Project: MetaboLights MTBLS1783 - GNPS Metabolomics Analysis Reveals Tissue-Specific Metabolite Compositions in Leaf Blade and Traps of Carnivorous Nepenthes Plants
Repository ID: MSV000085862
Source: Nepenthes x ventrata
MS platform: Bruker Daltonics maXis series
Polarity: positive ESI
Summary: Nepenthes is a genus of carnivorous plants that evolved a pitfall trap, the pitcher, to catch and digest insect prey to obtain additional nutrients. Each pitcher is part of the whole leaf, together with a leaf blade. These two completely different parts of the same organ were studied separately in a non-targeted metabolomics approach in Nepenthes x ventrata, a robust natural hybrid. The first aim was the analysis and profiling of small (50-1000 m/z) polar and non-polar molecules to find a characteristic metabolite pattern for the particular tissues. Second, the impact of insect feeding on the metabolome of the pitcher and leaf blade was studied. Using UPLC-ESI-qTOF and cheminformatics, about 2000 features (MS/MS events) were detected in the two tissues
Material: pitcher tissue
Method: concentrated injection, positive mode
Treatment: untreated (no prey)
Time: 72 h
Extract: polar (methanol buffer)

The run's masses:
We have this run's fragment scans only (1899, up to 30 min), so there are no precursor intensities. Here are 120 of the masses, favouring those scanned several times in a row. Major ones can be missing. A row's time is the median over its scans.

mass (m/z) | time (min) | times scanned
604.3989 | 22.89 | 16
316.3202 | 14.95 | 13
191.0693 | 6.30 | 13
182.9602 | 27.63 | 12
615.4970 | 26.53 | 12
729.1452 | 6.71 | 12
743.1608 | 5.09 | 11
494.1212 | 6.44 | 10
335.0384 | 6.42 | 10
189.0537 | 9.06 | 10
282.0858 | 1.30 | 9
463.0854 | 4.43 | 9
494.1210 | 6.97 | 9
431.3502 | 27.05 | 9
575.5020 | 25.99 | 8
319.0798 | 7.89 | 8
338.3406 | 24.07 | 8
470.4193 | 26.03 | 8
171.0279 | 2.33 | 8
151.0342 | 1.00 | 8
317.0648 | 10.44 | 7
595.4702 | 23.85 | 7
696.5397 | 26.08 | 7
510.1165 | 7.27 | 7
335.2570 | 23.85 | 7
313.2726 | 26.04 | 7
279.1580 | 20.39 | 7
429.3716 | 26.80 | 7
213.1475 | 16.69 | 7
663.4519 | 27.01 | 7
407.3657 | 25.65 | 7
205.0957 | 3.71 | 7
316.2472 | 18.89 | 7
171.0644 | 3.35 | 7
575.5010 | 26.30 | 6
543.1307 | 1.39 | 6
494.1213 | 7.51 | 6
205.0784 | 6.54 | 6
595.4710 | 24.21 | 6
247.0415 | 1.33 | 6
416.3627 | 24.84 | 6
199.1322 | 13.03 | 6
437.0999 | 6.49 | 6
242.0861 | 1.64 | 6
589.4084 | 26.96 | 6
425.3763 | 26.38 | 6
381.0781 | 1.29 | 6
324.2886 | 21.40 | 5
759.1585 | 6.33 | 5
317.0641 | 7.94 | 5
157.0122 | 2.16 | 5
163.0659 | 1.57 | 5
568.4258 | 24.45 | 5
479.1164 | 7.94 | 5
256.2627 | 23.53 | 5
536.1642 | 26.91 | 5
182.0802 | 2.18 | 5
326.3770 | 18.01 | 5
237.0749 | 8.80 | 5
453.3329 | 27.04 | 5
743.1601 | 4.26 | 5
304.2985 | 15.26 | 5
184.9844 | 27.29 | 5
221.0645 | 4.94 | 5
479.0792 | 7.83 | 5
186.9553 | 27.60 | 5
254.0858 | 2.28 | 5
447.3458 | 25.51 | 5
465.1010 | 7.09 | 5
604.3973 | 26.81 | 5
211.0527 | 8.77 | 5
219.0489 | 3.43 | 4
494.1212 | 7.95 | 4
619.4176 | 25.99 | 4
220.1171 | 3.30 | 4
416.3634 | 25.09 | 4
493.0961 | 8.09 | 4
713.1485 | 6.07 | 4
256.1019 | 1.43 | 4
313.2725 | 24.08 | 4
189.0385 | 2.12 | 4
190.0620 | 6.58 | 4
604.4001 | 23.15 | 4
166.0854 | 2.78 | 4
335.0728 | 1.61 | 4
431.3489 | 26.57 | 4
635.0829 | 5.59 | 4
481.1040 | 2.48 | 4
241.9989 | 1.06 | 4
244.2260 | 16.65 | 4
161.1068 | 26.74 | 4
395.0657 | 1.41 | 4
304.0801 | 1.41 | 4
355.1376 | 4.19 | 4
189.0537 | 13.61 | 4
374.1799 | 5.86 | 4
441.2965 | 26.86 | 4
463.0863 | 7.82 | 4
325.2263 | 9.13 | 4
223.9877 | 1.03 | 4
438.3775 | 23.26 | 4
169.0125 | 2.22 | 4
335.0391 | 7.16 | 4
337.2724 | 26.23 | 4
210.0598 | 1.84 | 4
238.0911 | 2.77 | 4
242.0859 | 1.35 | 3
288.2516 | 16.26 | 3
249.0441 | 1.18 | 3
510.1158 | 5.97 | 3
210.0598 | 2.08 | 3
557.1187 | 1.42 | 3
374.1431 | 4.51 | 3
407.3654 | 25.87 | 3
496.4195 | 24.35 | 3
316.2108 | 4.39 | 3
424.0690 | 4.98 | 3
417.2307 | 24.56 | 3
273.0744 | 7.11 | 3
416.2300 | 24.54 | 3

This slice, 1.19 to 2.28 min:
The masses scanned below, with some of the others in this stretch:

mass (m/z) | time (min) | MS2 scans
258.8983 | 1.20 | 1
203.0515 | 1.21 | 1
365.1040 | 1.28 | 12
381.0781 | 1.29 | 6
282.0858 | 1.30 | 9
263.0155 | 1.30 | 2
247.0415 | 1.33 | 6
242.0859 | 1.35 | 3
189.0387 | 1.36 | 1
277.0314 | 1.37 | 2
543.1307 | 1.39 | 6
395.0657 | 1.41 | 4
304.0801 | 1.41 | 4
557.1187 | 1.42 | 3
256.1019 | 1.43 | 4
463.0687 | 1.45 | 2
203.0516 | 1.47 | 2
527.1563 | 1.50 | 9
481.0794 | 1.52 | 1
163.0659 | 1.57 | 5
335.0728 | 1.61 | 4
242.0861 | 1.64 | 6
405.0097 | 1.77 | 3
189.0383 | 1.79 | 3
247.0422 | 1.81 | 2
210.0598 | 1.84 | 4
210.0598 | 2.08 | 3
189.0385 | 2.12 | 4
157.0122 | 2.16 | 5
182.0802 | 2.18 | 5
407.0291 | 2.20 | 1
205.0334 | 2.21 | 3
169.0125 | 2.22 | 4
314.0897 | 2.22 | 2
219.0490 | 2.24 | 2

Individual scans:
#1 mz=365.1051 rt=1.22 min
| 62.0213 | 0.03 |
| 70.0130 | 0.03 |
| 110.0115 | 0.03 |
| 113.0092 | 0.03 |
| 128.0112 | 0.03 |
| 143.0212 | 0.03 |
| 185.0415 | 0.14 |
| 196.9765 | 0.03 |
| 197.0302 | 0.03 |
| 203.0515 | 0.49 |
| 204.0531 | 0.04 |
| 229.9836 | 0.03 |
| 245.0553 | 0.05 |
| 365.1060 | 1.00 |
The ion is C12H22NaO11+. Likely class: Organooxygen compounds.

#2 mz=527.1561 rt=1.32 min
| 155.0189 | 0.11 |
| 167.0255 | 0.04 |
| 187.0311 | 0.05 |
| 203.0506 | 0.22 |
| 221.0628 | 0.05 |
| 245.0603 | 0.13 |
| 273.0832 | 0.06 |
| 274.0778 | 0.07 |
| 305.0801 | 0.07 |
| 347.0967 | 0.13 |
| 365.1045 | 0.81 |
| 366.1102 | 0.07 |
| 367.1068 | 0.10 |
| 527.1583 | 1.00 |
Peaks explained: 365.1045 C12H22NaO11+, 245.0603 C17H9O2+, 221.0628 C6H14NaO7+. The ion is C18H32NaO16+. Likely class: Organooxygen compounds.

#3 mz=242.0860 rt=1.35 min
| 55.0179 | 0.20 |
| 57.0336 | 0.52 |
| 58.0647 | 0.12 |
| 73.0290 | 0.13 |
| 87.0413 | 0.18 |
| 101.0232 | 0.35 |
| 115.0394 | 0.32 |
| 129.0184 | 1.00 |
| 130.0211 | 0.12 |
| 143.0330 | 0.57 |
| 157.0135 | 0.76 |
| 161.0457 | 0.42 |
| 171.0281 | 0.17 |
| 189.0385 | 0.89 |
Likely formula C7H12O8 ([M+NH4]+, ion C7H16NO8+).

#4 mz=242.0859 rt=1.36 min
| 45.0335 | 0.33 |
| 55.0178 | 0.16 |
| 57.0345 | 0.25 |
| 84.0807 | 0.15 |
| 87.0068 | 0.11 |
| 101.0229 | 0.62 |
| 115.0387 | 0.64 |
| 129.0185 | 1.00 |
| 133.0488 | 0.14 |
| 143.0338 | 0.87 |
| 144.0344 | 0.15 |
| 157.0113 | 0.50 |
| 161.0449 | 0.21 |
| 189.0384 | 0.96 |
Likely formula C7H12O8 ([M+NH4]+, ion C7H16NO8+).

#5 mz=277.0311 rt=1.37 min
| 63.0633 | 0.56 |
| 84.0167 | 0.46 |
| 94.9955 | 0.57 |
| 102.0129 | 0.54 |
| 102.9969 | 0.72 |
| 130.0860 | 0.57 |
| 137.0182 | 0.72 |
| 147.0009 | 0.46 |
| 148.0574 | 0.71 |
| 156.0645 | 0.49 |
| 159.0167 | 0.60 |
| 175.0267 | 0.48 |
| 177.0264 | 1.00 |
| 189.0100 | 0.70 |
No confident formula. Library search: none.

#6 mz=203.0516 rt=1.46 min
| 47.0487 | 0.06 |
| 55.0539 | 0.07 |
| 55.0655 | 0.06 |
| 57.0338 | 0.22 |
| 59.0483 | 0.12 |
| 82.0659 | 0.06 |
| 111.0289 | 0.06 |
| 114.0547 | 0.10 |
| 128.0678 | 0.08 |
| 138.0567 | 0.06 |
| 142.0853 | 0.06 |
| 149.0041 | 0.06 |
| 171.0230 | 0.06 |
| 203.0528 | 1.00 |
Fragments with one fitting formula: 59.0483 C3H7O+, 57.0338 C3H5O+, 47.0487 C2H7O+. No confident formula. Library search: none.

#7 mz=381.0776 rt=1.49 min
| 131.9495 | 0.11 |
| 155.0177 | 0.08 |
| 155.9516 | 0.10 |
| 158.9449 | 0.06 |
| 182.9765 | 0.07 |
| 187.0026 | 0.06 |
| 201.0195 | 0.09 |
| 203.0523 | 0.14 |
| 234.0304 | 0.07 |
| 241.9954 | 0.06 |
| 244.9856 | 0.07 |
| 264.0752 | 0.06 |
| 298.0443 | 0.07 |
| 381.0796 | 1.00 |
Best ion formula, uncertain: C15H18NaO10+. A better scan would help confirm this.

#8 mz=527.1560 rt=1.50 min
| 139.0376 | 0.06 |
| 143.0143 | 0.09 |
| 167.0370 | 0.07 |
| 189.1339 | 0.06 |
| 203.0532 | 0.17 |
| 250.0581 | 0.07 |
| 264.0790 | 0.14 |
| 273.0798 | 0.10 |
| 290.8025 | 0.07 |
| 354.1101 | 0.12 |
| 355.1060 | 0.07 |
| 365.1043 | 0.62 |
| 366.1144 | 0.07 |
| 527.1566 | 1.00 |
Fragment formulas: 365.1043 C12H22NaO11+, 203.0532 C8H11O6+. The ion is C18H32NaO16+. Likely class: Organooxygen compounds.

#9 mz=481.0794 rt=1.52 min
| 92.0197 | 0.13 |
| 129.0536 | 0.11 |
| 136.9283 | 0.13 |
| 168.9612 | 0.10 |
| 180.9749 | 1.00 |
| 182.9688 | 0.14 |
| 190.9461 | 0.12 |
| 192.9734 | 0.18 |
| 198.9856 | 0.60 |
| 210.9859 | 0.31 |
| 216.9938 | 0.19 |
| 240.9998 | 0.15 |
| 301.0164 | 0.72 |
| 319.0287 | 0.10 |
Losses from the precursor: C6H12O6 to 301.0164. No confident formula. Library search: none.

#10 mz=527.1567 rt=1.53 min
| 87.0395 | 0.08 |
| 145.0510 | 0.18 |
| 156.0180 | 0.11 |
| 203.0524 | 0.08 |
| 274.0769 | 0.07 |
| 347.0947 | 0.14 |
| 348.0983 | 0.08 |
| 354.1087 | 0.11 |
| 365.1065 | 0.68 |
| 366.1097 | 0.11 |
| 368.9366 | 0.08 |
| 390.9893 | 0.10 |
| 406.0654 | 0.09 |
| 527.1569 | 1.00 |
Fragment formulas: 347.0947 C12H20NaO10+, 203.0524 C6H12NaO6+. The ion is C18H32NaO16+. Likely class: Organooxygen compounds.

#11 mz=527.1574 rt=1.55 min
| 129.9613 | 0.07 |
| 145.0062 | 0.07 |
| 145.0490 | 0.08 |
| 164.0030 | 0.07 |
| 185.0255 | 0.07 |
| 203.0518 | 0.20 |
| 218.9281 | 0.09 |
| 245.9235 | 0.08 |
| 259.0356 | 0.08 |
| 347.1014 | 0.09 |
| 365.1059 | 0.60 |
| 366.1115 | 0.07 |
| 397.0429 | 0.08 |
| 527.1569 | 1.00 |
Assigned product ions: 203.0518 C6H12NaO6+, 145.0490 C6H9O4+. The ion is C18H32NaO16+. Likely class: Organooxygen compounds.

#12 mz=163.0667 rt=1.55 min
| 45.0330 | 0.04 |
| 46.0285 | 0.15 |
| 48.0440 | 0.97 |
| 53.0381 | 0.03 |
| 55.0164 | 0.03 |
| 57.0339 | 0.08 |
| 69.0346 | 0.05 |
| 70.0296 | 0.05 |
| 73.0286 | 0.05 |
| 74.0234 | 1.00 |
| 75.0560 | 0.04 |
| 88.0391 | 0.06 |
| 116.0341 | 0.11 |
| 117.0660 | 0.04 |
Fragments with one fitting formula: 88.0391 C3H6NO2+. No confident formula. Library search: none.

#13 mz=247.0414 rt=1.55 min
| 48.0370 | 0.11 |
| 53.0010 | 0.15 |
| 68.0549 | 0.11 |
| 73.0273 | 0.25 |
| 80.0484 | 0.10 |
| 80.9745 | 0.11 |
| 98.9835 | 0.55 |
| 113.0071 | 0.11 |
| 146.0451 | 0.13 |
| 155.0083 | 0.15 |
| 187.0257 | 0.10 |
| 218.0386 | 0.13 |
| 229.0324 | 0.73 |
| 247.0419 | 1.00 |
This mass peaks at the same time as that of scan 3, and together they fit one molecule, C7H12O8, as [M+NH4]+ there and [M+Na]+ here. The ion is then C7H12NaO8+.

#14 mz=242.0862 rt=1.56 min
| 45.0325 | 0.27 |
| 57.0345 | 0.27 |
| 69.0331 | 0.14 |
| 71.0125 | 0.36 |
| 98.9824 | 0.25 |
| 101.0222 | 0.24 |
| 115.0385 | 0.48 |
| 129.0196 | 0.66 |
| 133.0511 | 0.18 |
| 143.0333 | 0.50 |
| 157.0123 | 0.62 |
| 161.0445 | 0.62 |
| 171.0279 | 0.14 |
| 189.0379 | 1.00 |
Likely formula C7H12O8 ([M+NH4]+, ion C7H16NO8+).

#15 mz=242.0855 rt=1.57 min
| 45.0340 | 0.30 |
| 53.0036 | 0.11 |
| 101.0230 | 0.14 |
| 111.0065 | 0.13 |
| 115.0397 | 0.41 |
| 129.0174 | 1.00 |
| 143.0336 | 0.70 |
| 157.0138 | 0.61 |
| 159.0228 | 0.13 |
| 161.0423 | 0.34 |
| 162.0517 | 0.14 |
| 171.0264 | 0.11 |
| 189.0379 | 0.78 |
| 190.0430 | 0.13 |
Fragments: 189.0379 C7H9O6+, 143.0336 C6H7O4+, 129.0174 C5H5O4+. Likely formula C7H12O8 ([M+NH4]+, ion C7H16NO8+).

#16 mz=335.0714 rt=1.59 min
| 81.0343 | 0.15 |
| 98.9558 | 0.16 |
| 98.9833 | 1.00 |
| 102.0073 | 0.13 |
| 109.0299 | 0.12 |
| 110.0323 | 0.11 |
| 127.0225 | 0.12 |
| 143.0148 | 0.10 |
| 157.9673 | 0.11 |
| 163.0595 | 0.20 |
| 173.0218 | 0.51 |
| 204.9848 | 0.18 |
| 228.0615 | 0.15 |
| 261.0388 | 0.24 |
Best ion formula, uncertain: C9H20O11P+. A better scan would help confirm this.

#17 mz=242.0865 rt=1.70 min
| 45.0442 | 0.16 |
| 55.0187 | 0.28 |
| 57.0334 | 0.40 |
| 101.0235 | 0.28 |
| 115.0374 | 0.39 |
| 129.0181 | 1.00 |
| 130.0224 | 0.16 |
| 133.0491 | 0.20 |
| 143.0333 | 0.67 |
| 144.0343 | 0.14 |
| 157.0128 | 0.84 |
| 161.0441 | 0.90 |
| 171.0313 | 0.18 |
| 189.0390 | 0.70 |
Peaks explained: 189.0390 C7H9O6+, 161.0441 C6H9O5+, 157.0128 C6H5O5+, 129.0181 C5H5O4+. Likely formula C7H12O8 ([M+NH4]+, ion C7H16NO8+).

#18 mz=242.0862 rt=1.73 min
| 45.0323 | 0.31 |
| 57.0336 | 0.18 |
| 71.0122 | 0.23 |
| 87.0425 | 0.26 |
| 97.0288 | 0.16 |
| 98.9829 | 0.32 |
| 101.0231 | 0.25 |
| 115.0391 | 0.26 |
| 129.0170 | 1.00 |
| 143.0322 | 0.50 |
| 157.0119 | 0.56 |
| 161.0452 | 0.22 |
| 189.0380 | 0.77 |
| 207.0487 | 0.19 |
Assigned product ions: 189.0380 C7H9O6+, 157.0119 C6H5O5+, 129.0170 C5H5O4+, 115.0391 C5H7O3+, 101.0231 C4H5O3+, 71.0122 C3H3O2+. Likely formula C7H12O8 ([M+NH4]+, ion C7H16NO8+).

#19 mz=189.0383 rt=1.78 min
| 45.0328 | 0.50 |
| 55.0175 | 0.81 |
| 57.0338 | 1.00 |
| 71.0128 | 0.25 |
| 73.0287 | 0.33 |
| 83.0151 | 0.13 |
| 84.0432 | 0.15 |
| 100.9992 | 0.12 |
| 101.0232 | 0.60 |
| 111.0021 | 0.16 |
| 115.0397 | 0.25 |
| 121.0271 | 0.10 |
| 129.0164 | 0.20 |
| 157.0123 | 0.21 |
Likely formula C7H8O6 ([M+H]+, ion C7H9O6+).
Candidates for C7H8O6 [M+H]+, with the chance of each:
5-(1-hydroxy-2-methoxyethyl)oxolane-2,3,4-trione, COCC(O)C1OC(=O)C(=O)C1=O, p=0.05
COC1=C(O)C(=O)OC1C(=O)CO (in silico), p=0.04
COC(=O)C1OC(=O)C(O)=C1OC (in silico), p=0.04
none of these, p=0.87

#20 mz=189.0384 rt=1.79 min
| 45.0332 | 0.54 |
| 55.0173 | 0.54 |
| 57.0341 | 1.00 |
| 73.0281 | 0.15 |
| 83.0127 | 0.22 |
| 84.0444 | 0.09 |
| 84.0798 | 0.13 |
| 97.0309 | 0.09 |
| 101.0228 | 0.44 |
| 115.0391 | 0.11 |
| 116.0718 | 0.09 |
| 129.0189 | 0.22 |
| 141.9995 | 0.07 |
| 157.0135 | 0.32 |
Losses from the precursor: CH4O to 157.0135, C2H4O2 to 129.0189, C2H2O3 to 115.0391. Fragments with one fitting formula: 101.0228 C4H5O3+, 83.0127 C4H3O2+, 57.0341 C3H5O+, 55.0173 C3H3O+, 45.0332 C2H5O+. No confident formula. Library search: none.

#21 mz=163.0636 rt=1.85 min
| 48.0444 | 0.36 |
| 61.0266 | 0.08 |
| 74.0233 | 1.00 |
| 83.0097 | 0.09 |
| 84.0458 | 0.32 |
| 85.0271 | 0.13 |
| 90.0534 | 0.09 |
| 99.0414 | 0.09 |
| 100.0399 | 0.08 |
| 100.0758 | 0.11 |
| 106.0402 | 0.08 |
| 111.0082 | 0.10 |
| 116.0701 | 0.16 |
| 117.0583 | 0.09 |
Fragments with one fitting formula: 100.0758 C5H10NO+. No confident formula. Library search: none.

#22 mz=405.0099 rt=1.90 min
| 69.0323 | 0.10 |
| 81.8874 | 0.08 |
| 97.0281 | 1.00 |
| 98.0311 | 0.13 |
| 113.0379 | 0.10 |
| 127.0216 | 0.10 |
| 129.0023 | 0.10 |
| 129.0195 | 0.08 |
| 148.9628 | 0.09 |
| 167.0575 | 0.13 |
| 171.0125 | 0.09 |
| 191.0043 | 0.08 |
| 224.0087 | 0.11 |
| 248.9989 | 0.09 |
Tentatively Uridine 5'-diphosphate, O=c1ccn(C2OC(COP(=O)(O)OP(=O)(O)O)C(O)C2O)c(=O)[nH]1 (C9H14N2O12P2, [M+H]+). A better scan would help confirm this.
Candidates for C9H14N2O12P2 [M+H]+, with the chance of each:
Uridine 5'-diphosphate, O=c1ccn(C2OC(COP(=O)(O)OP(=O)(O)O)C(O)C2O)c(=O)[nH]1, p=0.52
O=c1ccn(C2OC(COP(=O)(O)O)C(OP(=O)(O)O)C2O)c(=O)[nH]1, p=0.06
none of these, p=0.42

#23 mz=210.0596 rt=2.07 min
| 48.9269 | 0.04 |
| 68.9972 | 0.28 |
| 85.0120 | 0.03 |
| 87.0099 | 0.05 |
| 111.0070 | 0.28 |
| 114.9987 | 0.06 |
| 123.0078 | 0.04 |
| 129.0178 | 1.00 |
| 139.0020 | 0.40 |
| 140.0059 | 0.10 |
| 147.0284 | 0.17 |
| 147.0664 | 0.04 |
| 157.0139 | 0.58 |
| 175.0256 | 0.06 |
Citric acid, C6H8O7, [M+NH4]+, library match (level 2). SMILES C(=O)(O)C(O)(CC(=O)O)CC(=O)O

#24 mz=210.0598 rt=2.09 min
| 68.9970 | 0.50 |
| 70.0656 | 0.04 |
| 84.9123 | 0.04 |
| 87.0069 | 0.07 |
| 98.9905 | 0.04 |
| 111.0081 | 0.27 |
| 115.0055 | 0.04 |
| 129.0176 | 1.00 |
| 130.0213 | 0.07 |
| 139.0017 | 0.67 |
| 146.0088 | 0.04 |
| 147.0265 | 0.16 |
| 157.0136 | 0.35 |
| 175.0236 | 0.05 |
Fragments: 157.0136 C6H5O5+, 129.0176 C5H5O4+, 111.0081 C5H3O3+, 68.9970 C3HO2+. Likely Citric acid, O=C(O)CC(O)(CC(=O)O)C(=O)O (C6H8O7, [M+NH4]+). Likely class: Carboxylic acids and derivatives.
Candidates for C6H8O7 [M+NH4]+, with the chance of each:
Citric acid, O=C(O)CC(O)(CC(=O)O)C(=O)O, p=0.82
none of these, p=0.18

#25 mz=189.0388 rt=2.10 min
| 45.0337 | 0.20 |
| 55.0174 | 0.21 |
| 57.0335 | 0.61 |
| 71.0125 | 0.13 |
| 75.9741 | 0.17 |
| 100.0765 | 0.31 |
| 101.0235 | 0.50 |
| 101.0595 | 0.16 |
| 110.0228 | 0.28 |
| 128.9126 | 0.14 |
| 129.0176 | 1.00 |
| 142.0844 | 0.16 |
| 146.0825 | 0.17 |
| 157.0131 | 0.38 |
The ion is C7H9O6+.
Candidates for C7H8O6 [M+H]+, with the chance of each:
2-oxopropanoyloxymethyl 2-oxopropanoate, CC(=O)C(=O)OCOC(=O)C(C)=O, p=0.14
6-methoxy-2,4,5-trioxohexanoic acid, COCC(=O)C(=O)CC(=O)C(=O)O, p=0.11
methyl 5-hydroxy-3,4-dioxooxane-2-carboxylate, COC(=O)C1OCC(O)C(=O)C1=O, p=0.04
none of these, p=0.71

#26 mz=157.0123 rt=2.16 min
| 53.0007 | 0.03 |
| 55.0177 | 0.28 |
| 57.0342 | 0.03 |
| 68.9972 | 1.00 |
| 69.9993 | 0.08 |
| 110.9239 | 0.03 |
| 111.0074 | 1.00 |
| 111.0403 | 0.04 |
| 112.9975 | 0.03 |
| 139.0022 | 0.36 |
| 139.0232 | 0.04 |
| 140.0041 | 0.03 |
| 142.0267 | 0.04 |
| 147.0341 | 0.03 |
Appears at about the same time as scan 23, and together they fit one molecule, C6H8O7, as [M+NH4]+ there and [M+H-2H2O]+ here. That would make the ion C6H5O5+.
Candidates for C6H4O5 [M+H]+, with the chance of each:
4-hydroxy-6-oxopyran-2-carboxylic acid, O=C(O)c1cc(O)cc(=O)o1, p=0.09
2-hydroxy-6-oxopyran-4-carboxylic acid, O=C(O)c1cc(O)oc(=O)c1, p=0.09
4-hydroxy-6-oxopyran-3-carboxylic acid, O=C(O)c1coc(=O)cc1O, p=0.06
none of these, p=0.76

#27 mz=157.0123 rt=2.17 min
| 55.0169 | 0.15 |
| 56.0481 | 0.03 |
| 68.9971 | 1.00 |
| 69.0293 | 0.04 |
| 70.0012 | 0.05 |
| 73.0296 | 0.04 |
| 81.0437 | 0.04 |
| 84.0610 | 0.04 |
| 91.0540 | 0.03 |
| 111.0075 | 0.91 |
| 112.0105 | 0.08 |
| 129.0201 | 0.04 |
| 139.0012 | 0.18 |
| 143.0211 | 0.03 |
Elutes with scan 23, and the two masses fit one molecule, C6H8O7, as [M+NH4]+ there and [M+H-2H2O]+ here. That would make the ion C6H5O5+.
Candidates for C6H4O5 [M+H]+, with the chance of each:
4-hydroxy-6-oxopyran-2-carboxylic acid, O=C(O)c1cc(O)cc(=O)o1, p=0.19
2-hydroxy-6-oxopyran-4-carboxylic acid, O=C(O)c1cc(O)oc(=O)c1, p=0.08
none of these, p=0.73

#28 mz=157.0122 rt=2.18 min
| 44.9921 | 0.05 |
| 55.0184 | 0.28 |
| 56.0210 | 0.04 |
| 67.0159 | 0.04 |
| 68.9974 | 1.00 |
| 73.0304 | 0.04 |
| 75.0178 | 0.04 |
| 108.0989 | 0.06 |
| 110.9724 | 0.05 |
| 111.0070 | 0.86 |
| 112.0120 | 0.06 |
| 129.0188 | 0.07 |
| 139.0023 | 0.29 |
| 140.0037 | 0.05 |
Elutes with scan 23, and together they fit one molecule, C6H8O7, as [M+NH4]+ there and [M+H-2H2O]+ here. The ion is then C6H5O5+.
Candidates for C6H4O5 [M+H]+, with the chance of each:
4-hydroxy-6-oxopyran-2-carboxylic acid, O=C(O)c1cc(O)cc(=O)o1, p=0.09
2-hydroxy-6-oxopyran-4-carboxylic acid, O=C(O)c1cc(O)oc(=O)c1, p=0.09
4-hydroxy-6-oxopyran-3-carboxylic acid, O=C(O)c1coc(=O)cc1O, p=0.06
none of these, p=0.76

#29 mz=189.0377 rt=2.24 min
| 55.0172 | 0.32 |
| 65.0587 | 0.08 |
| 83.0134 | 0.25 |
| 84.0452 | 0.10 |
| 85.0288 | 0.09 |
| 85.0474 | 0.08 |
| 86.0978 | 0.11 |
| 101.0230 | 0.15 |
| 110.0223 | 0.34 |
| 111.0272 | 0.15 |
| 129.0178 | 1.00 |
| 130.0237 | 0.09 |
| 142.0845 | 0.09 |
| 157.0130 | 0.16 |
Losses from the precursor: CH4O to 157.0130, C2H4O2 to 129.0178. Fragments with one fitting formula: 101.0230 C4H5O3+, 55.0172 C3H3O+. No confident formula. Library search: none.

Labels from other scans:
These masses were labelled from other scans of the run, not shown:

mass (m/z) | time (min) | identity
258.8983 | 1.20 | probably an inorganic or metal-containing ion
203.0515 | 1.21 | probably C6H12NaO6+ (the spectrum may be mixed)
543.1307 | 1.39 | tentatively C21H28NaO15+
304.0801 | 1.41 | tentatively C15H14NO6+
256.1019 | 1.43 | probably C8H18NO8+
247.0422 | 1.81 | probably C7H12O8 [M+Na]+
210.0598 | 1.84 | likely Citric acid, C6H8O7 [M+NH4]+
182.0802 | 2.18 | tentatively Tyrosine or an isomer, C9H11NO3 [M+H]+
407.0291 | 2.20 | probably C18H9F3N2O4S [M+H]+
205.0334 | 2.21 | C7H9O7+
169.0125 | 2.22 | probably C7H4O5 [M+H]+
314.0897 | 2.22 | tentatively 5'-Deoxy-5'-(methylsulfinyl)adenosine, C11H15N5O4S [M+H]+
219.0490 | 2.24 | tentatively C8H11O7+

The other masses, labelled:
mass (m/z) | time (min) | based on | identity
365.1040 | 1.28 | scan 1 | C12H22NaO11+
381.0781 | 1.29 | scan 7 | tentatively C15H18NaO10+
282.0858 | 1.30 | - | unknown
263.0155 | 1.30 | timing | probably [M+K]+ of the molecule that gives 242.0859 (C7H12O8)
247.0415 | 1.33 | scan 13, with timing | probably [M+Na]+ of the molecule that gives 242.0859 (C7H12O8)
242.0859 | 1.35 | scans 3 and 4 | probably C7H12O8 [M+NH4]+
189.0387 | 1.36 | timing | probably [M+H-2H2O]+ of the molecule that gives 242.0859 (C7H12O8)
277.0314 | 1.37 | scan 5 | unknown
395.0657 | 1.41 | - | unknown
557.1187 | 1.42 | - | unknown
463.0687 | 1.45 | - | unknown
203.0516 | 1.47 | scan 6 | unknown
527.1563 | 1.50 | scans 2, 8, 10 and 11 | C18H32NaO16+
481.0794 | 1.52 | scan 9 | unknown
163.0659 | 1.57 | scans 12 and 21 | unknown
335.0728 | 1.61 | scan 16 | tentatively C9H20O11P+
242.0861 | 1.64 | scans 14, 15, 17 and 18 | probably C7H12O8 [M+NH4]+
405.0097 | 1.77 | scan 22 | tentatively Uridine 5'-diphosphate, C9H14N2O12P2 [M+H]+
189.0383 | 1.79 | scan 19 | probably C7H8O6 [M+H]+
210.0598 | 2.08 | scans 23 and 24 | putatively Citric acid, C6H8O7 [M+NH4]+
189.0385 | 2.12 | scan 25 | C7H9O6+
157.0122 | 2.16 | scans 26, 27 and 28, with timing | probably [M+H-2H2O]+ of the molecule that gives 210.0598 (putatively Citric acid)

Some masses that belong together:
- At 1.35 min, 4 masses probably come from one molecule, C7H12O8: 242.0859 [M+NH4]+, 247.0415 [M+Na]+, 263.0155 [M+K]+ and 189.0387 [M+H-2H2O]+.
- At 2.08 min, 2 masses probably come from one molecule, putatively Citric acid (C6H8O7): 210.0598 [M+NH4]+ and 157.0122 [M+H-2H2O]+.